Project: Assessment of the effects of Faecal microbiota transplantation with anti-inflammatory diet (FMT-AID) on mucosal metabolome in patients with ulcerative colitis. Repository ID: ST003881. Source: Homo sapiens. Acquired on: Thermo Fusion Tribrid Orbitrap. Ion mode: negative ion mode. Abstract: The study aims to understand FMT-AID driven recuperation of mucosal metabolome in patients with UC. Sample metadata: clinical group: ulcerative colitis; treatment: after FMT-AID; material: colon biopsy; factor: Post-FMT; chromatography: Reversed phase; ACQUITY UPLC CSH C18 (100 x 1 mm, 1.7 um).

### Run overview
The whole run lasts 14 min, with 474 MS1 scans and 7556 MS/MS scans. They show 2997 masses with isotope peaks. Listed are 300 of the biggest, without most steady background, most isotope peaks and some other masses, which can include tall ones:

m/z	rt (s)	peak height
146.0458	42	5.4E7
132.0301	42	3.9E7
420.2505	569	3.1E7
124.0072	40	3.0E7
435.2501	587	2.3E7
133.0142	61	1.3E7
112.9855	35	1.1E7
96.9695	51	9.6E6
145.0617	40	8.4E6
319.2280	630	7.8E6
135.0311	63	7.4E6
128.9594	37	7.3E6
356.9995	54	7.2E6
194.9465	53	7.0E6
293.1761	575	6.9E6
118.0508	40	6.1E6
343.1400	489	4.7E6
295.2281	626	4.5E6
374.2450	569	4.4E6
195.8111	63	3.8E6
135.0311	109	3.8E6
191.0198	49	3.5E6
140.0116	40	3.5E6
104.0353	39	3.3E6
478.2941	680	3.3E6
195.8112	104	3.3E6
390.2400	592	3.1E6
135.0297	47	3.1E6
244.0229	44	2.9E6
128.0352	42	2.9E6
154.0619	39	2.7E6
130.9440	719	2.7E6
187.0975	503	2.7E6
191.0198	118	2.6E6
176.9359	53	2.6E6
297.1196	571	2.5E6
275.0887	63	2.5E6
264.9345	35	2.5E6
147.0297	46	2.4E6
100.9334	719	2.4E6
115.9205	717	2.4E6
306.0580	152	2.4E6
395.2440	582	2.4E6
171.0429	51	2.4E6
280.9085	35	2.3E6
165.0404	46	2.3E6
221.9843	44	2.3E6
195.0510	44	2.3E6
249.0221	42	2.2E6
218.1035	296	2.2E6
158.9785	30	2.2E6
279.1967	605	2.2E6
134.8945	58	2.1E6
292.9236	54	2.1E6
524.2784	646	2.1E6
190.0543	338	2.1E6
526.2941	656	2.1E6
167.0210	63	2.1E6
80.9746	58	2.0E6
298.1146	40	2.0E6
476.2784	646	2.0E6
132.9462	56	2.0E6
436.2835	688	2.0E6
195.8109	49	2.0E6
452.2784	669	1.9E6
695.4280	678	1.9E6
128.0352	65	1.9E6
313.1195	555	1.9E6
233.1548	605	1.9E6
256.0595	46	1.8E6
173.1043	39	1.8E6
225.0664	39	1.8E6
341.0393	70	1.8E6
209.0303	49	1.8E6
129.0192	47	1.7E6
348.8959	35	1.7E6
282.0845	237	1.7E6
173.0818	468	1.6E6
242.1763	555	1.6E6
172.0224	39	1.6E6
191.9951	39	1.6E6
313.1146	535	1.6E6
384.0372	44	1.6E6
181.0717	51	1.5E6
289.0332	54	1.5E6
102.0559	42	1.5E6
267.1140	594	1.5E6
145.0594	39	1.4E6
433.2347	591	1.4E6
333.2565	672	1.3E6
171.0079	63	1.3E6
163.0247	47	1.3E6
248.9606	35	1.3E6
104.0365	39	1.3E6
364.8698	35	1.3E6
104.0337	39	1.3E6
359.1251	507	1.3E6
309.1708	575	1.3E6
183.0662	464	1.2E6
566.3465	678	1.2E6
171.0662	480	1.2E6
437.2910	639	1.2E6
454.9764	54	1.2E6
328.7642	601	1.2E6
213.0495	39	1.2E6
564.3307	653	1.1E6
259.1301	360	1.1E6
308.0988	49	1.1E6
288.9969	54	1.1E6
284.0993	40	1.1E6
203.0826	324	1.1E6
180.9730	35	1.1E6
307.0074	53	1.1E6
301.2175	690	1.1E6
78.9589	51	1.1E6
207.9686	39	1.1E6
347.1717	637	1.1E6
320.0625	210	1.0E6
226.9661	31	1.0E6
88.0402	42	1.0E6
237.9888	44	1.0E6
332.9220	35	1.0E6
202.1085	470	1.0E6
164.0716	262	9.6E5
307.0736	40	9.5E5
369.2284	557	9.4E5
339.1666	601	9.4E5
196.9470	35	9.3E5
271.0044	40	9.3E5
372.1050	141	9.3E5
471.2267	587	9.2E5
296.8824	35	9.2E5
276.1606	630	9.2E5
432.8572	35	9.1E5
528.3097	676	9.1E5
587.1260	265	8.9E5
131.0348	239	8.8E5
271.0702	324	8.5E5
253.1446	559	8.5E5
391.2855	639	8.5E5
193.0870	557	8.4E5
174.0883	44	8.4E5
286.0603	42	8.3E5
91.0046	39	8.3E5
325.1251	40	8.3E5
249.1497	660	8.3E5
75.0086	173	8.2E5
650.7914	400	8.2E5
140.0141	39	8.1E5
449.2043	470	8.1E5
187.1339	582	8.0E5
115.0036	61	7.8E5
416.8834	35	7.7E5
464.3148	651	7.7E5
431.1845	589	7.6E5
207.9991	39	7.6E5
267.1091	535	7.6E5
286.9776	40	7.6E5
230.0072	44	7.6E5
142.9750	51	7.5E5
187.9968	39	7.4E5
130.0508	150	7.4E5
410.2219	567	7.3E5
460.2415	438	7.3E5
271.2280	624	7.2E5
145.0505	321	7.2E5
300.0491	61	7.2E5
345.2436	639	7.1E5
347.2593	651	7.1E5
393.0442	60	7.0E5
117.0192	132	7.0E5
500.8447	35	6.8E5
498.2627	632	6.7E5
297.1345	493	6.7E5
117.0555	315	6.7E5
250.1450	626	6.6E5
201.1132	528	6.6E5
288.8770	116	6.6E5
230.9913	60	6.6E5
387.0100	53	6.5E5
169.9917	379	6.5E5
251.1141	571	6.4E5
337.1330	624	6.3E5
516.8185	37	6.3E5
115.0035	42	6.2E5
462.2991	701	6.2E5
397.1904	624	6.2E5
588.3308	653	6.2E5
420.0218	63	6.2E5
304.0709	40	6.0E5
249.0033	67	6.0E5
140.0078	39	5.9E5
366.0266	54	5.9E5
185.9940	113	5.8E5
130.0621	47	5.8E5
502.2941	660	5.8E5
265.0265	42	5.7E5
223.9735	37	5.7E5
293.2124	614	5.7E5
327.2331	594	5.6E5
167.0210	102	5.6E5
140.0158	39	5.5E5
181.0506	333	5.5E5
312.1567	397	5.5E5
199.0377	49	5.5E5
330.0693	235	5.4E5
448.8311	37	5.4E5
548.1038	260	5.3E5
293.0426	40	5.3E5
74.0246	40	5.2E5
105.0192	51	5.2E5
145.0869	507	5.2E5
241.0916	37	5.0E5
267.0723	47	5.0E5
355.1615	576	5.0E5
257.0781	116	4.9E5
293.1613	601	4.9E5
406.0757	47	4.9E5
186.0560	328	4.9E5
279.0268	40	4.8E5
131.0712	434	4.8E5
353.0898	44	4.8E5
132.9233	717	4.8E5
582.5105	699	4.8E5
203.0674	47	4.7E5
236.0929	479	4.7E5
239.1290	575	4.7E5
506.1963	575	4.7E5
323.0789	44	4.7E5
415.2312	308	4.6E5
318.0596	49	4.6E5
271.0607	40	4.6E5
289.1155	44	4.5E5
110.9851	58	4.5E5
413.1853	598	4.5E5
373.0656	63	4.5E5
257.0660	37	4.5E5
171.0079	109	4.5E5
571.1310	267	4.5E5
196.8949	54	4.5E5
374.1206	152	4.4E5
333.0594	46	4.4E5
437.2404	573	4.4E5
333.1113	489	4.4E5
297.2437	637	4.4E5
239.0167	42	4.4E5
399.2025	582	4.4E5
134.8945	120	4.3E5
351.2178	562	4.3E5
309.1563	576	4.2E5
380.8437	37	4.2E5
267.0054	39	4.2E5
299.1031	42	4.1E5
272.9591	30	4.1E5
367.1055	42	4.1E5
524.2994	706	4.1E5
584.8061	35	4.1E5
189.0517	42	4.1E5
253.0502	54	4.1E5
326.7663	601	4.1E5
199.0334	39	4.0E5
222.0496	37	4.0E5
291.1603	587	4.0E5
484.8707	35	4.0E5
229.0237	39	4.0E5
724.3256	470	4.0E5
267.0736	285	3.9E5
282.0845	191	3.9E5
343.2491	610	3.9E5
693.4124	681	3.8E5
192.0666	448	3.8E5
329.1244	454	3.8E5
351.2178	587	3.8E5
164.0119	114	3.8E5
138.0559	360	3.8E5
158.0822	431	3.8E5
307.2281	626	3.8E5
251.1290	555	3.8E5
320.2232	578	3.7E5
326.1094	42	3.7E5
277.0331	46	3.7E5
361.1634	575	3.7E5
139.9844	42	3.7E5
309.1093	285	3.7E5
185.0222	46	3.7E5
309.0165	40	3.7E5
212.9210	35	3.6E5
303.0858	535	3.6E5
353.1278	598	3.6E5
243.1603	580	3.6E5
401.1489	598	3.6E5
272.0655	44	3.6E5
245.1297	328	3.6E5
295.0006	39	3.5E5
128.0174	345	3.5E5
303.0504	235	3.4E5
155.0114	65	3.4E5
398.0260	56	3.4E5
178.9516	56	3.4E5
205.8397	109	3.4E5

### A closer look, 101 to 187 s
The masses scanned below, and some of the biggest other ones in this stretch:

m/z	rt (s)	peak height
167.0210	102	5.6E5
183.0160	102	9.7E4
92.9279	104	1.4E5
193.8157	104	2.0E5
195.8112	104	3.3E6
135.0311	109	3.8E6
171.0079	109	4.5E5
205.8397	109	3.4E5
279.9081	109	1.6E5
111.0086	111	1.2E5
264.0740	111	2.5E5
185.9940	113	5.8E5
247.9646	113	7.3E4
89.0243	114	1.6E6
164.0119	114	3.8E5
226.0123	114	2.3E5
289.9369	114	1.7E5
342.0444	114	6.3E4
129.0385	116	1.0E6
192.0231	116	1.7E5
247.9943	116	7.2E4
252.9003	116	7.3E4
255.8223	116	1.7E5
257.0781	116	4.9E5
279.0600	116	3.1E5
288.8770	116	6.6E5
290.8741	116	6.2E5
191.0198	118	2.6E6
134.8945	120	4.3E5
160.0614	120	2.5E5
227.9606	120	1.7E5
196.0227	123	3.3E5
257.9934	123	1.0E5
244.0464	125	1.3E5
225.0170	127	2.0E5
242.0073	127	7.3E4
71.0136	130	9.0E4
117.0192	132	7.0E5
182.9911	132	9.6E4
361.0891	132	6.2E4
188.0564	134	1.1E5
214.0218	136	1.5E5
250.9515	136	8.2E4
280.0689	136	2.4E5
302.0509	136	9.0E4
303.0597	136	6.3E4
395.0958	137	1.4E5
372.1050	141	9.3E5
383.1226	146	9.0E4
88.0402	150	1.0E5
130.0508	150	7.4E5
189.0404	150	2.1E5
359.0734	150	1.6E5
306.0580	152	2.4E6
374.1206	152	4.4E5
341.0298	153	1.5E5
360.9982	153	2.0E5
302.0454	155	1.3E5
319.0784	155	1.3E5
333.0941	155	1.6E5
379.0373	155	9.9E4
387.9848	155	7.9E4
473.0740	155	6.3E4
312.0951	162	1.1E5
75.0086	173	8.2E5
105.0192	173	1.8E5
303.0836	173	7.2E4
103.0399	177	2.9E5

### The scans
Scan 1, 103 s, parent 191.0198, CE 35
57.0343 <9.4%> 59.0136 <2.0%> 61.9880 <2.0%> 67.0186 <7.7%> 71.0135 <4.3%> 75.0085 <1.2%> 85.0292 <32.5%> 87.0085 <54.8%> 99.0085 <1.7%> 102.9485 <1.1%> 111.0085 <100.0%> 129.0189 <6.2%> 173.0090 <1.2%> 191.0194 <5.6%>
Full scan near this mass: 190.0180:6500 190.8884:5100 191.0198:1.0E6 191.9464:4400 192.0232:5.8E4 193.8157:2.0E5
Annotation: Fragment formulas: 129.0189 C5H5O4-, 111.0085 C5H3O3-, 87.0085 C3H3O3-, 85.0292 C4H5O2-, 67.0186 C4H3O-, 57.0343 C3H5O-. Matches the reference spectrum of Citric acid. Formula C6H8O7, ion [M-H]-, structure O=C(O)CC(O)(CC(=O)O)C(=O)O. Class: Carboxylic acids and derivatives.

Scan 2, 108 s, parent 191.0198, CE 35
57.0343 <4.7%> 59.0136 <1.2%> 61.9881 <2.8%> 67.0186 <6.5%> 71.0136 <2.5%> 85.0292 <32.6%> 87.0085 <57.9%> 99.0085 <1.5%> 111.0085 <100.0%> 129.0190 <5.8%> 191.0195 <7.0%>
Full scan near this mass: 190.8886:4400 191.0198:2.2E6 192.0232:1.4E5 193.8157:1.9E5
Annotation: Putatively Citric acid (C6H8O7, [M-H]-): O=C(O)CC(O)(CC(=O)O)C(=O)O

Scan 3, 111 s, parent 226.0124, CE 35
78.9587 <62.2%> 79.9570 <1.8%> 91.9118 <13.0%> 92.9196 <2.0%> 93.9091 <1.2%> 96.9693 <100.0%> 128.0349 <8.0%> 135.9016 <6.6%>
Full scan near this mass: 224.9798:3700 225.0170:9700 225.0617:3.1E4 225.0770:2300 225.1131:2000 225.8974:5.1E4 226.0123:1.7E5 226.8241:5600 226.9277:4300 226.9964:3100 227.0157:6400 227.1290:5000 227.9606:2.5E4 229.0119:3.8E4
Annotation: Assigned ions: 96.9693 H2O4P-, 78.9587 O3P-. Ion C5H9NO7P-, likely [M-H]- of C5H10NO7P; structure open. Likely class: Carboxylic acids and derivatives.
Candidates for C5H10NO7P [M-H]-, with the chance of each: 29% gamma-Glutamyl phosphate, NC(CCC(=O)OP(=O)(O)O)C(=O)O; 71% not listed

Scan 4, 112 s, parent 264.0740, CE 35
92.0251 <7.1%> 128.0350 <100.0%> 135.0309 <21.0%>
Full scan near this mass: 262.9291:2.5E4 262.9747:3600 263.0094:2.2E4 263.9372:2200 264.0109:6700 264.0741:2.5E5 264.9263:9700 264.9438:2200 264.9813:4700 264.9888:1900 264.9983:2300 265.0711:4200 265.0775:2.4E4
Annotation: The ion is C10H10N5O4-. Likely class: Carboxylic acids and derivatives.

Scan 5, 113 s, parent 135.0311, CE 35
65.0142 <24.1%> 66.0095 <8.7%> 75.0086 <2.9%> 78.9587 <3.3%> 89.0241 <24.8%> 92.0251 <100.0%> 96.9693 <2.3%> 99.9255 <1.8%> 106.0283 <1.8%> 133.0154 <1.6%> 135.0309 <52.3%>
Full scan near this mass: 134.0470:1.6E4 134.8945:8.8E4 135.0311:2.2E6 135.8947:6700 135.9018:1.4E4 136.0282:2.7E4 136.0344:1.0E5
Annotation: [M-H]- of Hypoxanthine (C5H4N4O); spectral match. O=c1nc[nH]c2nc[nH]c12

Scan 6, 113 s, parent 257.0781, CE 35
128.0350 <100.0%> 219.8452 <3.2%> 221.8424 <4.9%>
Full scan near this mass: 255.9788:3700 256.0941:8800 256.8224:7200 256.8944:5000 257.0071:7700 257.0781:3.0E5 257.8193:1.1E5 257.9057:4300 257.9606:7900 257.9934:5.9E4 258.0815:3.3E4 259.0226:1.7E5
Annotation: The ion is C10H13N2O6-.

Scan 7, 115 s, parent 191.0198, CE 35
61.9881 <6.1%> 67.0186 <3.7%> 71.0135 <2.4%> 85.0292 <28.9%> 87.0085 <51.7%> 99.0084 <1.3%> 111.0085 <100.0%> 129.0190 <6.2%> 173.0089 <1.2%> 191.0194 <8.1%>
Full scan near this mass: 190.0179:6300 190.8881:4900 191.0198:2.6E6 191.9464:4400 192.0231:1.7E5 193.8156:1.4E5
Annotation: Putatively Citric acid (C6H8O7, [M-H]-): O=C(O)CC(O)(CC(=O)O)C(=O)O. Class: Organic acids and derivatives > Carboxylic acids and derivatives.

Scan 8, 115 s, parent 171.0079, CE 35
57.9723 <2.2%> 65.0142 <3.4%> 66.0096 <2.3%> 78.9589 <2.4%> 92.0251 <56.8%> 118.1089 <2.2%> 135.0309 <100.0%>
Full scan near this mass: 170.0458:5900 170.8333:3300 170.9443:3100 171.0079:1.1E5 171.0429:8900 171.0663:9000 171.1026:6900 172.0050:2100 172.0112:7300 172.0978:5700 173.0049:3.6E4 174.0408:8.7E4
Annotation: Appears at about the same time as scan 5, and the two masses fit one molecule, C5H4N4O, as [M-H]- there and [M+Cl]- here. The ion is then C5H4ClN4O-.

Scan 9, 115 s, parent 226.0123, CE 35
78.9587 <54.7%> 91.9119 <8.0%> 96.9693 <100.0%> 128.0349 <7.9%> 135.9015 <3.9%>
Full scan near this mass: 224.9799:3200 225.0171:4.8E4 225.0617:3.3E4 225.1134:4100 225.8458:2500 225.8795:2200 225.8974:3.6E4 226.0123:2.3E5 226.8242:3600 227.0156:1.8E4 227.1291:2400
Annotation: Fragments: 128.0349 C5H6NO3-, 96.9693 H2O4P-, 78.9587 O3P-. Ion C5H9NO7P-, likely [M-H]- of C5H10NO7P; structure open. Likely class: Carboxylic acids and derivatives.
Candidates for C5H10NO7P [M-H]-, with the chance of each: 29% gamma-Glutamyl phosphate, NC(CCC(=O)OP(=O)(O)O)C(=O)O; 71% not listed

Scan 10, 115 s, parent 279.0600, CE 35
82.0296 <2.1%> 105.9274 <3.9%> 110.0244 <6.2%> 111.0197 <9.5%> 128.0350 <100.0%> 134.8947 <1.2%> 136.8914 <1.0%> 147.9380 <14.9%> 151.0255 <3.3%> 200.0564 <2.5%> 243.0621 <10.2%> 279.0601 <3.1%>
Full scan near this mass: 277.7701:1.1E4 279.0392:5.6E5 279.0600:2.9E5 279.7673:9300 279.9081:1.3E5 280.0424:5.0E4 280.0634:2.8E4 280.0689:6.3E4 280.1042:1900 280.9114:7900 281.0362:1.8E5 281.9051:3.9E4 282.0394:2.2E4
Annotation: The ion is C10H12N2NaO6-. Another ion of the same compound would help confirm this.

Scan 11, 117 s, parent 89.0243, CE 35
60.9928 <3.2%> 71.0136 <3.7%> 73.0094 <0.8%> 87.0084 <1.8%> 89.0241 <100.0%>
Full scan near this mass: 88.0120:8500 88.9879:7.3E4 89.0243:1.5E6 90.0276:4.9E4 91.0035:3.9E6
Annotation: Likely Lactic acid, CC(O)C(=O)O (C3H6O3, [M-H]-).
Candidates for C3H6O3 [M-H]-, with the chance of each: 86% Lactic acid, CC(O)C(=O)O; 6% Dihydroxyacetone, O=C(CO)CO; 8% not listed

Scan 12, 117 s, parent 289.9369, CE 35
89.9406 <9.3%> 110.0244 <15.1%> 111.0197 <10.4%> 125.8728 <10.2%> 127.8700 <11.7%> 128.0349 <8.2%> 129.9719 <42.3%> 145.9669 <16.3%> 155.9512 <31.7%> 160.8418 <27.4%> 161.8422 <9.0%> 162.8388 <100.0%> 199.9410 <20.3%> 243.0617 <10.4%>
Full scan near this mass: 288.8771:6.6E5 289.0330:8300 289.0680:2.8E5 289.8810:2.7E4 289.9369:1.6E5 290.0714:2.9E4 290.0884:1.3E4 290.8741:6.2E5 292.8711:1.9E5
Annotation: Likely inorganic or metal-containing ion.

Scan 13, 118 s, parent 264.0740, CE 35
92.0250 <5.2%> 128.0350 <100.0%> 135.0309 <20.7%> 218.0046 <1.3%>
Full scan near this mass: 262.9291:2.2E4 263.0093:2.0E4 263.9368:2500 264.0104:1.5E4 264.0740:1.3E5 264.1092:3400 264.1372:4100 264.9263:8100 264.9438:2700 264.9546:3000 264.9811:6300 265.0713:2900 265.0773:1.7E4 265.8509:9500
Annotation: The ion is C10H10N5O4-. Likely class: Carboxylic acids and derivatives.

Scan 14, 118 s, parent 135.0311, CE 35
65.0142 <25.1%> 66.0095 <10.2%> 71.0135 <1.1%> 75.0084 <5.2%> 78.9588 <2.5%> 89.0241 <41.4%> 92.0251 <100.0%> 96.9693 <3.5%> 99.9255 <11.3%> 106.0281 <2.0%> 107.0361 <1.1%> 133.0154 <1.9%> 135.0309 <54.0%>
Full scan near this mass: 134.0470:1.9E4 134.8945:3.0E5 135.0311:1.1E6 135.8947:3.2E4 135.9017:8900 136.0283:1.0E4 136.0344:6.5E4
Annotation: Fragments: 92.0251 C4H2N3-, 65.0142 C3HN2-. The ion is C5H3N4O-.

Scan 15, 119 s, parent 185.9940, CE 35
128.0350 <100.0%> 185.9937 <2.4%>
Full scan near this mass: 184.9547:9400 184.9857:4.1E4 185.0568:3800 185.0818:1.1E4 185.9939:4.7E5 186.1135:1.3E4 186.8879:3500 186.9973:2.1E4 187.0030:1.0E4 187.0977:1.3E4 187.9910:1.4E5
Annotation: Ion C5H6ClNNaO3-, likely [M+Na-2H]- of C5H8ClNO3; structure open. Another ion of the same compound would help confirm this.

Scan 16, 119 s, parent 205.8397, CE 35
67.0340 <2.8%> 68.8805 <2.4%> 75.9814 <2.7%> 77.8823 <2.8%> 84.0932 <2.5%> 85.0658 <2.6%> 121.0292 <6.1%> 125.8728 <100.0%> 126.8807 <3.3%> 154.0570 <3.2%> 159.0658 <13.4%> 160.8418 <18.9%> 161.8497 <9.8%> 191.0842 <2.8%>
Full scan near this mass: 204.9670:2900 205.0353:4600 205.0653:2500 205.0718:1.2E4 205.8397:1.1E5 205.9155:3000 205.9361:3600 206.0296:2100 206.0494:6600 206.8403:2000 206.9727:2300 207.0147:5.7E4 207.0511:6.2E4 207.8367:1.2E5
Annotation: Likely inorganic or metal-containing ion.

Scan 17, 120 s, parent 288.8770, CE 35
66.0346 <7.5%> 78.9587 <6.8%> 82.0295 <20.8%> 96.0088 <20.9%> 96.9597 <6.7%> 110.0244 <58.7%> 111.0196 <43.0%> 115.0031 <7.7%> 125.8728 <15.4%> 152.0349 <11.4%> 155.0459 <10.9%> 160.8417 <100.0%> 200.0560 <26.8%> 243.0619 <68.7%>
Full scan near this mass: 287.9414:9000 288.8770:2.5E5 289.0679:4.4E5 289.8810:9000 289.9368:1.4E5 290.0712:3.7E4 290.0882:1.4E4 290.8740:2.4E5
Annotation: Likely inorganic or metal-containing ion. This scan alone may not settle the call. The spectrum may be mixed.

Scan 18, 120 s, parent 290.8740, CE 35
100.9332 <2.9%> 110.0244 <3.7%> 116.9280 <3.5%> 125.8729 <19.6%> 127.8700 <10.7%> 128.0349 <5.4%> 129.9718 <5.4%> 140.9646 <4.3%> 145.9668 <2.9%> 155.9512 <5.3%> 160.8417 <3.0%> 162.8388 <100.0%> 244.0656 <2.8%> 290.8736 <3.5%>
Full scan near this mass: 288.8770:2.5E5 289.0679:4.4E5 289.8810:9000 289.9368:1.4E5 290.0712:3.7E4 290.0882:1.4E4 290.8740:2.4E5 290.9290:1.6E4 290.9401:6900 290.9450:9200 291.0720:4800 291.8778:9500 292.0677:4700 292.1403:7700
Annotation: Likely inorganic or metal-containing ion.

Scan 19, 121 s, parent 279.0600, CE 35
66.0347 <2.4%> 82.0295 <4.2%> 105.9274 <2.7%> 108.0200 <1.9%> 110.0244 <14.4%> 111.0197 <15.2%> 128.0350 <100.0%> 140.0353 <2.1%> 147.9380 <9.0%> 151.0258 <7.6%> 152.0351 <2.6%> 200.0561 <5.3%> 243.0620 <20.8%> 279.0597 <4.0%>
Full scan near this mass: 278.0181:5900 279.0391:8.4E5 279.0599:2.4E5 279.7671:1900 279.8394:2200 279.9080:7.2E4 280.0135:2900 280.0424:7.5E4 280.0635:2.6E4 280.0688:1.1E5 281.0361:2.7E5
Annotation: The ion is C10H12N2NaO6-. Another ion of the same compound would help confirm this.

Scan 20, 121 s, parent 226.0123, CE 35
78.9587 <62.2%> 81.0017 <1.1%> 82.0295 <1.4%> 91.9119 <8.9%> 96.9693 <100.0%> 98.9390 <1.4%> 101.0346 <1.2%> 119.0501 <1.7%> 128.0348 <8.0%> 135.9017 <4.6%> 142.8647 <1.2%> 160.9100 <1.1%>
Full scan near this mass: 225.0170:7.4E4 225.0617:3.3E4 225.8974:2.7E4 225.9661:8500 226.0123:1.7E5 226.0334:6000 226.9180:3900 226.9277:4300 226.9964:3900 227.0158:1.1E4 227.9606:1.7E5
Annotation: Peaks explained: 128.0348 C5H6NO3-, 96.9693 H2O4P-, 78.9587 O3P-. Ion C5H9NO7P-, likely [M-H]- of C5H10NO7P; structure open. Likely class: Carboxylic acids and derivatives.
Candidates for C5H10NO7P [M-H]-, with the chance of each: 29% gamma-Glutamyl phosphate, NC(CCC(=O)OP(=O)(O)O)C(=O)O; 71% not listed

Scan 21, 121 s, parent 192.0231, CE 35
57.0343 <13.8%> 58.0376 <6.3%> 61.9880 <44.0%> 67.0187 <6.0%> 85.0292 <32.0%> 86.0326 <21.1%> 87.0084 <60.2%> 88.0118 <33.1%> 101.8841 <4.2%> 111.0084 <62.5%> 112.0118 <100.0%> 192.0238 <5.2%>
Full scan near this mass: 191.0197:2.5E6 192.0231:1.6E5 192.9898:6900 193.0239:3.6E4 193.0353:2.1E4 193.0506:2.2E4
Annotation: The ion is C6H7O7-. What was isolated is the M+1 isotope of that ion.

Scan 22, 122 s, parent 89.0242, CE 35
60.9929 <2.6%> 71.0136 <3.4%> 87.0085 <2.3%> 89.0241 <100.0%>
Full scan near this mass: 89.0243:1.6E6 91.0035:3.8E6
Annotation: Likely Lactic acid, CC(O)C(=O)O (C3H6O3, [M-H]-).
Candidates for C3H6O3 [M-H]-, with the chance of each: 87% Lactic acid, CC(O)C(=O)O; 6% Dihydroxyacetone, O=C(CO)CO; 7% not listed

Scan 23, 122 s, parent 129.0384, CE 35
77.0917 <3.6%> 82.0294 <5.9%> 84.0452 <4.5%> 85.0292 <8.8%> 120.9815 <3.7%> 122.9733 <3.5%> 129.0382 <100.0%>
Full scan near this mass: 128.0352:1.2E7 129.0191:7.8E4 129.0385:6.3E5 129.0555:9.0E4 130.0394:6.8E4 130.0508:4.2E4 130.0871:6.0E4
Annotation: The ion is C5H6NO3-. What was isolated is the M+1 isotope of that ion.

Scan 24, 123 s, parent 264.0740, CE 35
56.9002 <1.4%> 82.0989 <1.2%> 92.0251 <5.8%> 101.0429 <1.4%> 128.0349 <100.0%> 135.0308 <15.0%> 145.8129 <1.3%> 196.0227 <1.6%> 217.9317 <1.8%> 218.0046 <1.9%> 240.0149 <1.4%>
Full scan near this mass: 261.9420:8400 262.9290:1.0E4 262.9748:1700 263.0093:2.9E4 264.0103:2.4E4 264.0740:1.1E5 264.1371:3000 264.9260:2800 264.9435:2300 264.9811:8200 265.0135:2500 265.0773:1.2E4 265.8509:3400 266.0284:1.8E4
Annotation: Ion C10H10N5O4-, likely [M-H]- of C10H11N5O4; structure open. Likely class: Carboxylic acids and derivatives. This scan alone may not settle the call.
Candidates for C10H11N5O4 [M-H]-, with the chance of each: 35% 2-[3-(6-oxo-1H-purin-9-yl)propanoylamino]acetic acid, O=C(O)CNC(=O)CCn1cnc2c(=O)[nH]cnc21; 65% not listed

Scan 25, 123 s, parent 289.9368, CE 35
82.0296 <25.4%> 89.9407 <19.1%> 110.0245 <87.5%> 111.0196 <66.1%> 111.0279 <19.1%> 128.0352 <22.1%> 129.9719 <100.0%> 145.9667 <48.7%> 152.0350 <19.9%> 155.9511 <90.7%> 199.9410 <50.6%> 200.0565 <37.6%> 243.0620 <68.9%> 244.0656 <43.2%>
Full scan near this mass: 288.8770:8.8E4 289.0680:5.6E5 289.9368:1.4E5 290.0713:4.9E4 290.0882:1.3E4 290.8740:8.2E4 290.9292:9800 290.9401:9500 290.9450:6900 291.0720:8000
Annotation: Likely inorganic or metal-containing ion. This scan alone may not settle the call.

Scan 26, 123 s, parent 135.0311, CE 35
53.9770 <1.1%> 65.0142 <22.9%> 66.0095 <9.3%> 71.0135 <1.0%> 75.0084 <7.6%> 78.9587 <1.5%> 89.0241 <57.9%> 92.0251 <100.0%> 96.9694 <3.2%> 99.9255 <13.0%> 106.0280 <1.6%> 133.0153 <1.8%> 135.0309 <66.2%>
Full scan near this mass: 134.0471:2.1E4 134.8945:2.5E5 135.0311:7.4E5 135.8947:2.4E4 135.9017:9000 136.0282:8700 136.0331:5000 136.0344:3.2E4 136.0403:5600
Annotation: The ion is C5H3N4O-.

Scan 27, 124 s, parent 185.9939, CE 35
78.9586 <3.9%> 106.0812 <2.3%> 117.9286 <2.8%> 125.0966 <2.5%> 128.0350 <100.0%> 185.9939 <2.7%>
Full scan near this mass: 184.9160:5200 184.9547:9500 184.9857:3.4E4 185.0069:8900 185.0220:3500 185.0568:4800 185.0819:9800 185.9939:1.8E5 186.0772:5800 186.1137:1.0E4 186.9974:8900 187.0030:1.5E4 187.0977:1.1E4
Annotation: Ion C5H6ClNNaO3-, likely [M+Na-2H]- of C5H8ClNO3; structure open. Another ion of the same compound would help confirm this.

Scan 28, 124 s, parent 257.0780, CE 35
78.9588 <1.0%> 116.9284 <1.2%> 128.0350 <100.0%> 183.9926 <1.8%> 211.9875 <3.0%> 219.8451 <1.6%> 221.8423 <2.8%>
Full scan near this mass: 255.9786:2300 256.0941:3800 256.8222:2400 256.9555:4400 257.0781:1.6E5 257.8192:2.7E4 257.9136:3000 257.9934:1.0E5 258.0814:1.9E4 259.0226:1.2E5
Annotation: The ion is C10H13N2O6-.

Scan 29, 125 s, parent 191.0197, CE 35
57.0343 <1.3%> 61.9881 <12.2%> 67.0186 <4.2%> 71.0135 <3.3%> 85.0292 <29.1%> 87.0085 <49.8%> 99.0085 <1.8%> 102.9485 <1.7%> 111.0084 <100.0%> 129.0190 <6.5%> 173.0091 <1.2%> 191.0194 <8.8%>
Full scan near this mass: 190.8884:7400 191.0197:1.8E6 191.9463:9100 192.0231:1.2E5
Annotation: Peaks explained: 173.0091 C6H5O6-, 129.0190 C5H5O4-, 111.0084 C5H3O3-, 87.0085 C3H3O3-, 85.0292 C4H5O2-, 57.0343 C3H5O-. Neutral formula C6H8O7 ([M-H]-); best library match Citric acid, SMILES O=C(O)CC(O)(CC(=O)O)C(=O)O. (Organic acids and derivatives / Carboxylic acids and derivatives)

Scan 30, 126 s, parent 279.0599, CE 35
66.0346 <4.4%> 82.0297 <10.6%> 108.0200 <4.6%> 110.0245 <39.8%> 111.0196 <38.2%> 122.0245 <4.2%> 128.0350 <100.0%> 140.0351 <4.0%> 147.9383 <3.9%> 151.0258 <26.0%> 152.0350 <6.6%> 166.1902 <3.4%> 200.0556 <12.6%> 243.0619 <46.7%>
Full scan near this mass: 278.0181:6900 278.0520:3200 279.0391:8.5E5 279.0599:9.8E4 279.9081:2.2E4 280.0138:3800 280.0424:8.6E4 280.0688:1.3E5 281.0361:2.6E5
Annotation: The ion is C10H12N2NaO6-. Another ion of the same compound would help confirm this.

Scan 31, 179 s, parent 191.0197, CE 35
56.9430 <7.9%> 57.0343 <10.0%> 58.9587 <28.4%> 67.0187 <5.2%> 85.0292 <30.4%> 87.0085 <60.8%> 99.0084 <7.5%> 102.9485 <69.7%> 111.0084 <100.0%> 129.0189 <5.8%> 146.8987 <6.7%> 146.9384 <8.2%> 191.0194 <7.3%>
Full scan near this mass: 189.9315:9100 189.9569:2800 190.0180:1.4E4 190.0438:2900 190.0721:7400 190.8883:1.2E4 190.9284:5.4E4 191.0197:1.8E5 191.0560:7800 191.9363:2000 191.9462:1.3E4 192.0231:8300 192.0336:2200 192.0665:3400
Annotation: [M-H]- of Citric acid (C6H8O7); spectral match. O=C(O)CC(O)(CC(=O)O)C(=O)O

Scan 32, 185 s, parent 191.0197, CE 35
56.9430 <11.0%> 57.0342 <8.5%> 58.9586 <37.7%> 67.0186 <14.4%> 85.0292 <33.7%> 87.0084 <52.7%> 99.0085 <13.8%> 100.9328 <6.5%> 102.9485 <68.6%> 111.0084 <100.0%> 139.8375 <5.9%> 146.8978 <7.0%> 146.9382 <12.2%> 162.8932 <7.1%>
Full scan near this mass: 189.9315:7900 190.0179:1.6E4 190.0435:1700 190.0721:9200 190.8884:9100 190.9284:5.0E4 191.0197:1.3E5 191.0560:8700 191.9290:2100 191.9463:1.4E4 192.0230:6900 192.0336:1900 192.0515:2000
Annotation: Citric acid, O=C(O)CC(O)(CC(=O)O)C(=O)O; C6H8O7, [M-H]-. No standard was run. Likely class: Carboxylic acids and derivatives.
Candidates for C6H8O7 [M-H]-, with the chance of each: 95% Citric acid, O=C(O)CC(O)(CC(=O)O)C(=O)O; 5% not listed

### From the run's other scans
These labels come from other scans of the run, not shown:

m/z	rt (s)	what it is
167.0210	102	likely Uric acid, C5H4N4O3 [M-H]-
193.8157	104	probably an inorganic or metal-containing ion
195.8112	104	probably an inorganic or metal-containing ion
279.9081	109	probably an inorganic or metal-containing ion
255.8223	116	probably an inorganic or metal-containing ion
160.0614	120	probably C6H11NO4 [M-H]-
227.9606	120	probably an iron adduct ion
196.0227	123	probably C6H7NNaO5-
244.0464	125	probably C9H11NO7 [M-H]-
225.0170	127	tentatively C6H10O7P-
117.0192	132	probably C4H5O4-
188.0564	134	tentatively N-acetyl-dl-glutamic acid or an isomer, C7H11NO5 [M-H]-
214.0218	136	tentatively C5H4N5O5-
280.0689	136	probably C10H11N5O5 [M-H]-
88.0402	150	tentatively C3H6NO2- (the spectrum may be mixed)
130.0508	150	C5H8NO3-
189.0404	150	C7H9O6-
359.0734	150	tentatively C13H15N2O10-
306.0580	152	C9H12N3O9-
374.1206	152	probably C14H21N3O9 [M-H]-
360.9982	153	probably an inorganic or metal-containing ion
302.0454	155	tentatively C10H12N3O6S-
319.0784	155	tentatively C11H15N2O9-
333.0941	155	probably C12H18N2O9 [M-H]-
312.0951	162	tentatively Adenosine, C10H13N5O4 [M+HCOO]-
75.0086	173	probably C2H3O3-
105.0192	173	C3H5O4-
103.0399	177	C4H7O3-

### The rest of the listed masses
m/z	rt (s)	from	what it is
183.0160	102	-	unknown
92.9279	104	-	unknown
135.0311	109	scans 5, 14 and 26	putatively Hypoxanthine, C5H4N4O [M-H]-
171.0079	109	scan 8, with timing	probably [M+Cl]- of the molecule that gives 135.0311 (putatively Hypoxanthine)
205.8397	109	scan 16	probably an inorganic or metal-containing ion
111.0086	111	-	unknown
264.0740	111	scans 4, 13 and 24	probably C10H11N5O4 [M-H]-
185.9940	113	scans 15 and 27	probably C5H8ClNO3 [M+Na-2H]-
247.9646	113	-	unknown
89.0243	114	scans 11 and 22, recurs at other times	likely Lactic acid, C3H6O3 [M-H]- (perhaps background, or a peak's tail)
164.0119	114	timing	probably [M-H]- of the molecule that gives 185.9940 (C5H8ClNO3)
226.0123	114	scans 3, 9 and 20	probably C5H10NO7P [M-H]-
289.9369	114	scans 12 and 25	probably an inorganic or metal-containing ion
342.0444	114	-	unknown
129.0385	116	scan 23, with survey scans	probably an isotope peak of 128.0352
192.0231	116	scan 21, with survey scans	probably an isotope peak of 191.0198
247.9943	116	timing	probably [M+Na-2H]- of the molecule that gives 226.0123 (C5H10NO7P)
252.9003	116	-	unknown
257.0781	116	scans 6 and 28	C10H13N2O6-
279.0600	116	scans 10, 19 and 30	probably C10H12N2NaO6-
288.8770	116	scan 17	probably an inorganic or metal-containing ion
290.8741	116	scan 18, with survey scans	probably an isotope peak of 288.8770
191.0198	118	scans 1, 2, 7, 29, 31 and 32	putatively Citric acid, C6H8O7 [M-H]-
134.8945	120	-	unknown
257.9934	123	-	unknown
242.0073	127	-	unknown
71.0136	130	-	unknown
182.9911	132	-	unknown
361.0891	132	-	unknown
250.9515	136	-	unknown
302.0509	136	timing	probably [M+Na-2H]- of the molecule that gives 280.0689 (C10H11N5O5)
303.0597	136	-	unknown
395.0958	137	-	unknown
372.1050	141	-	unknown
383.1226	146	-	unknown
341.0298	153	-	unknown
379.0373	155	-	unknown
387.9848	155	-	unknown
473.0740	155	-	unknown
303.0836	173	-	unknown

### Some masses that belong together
- At 109 s, 2 masses probably come from one molecule, putatively Hypoxanthine (C5H4N4O): 135.0311 [M-H]- and 171.0079 [M+Cl]-.
- At 113 s, 2 masses probably come from one molecule, C5H8ClNO3: 185.9940 [M+Na-2H]- and 164.0119 [M-H]-.
- At 114 s, 2 masses probably come from one molecule, C5H10NO7P: 226.0123 [M-H]- and 247.9943 [M+Na-2H]-.
- At 136 s, 2 masses probably come from one molecule, C10H11N5O5: 280.0689 [M-H]- and 302.0509 [M+Na-2H]-.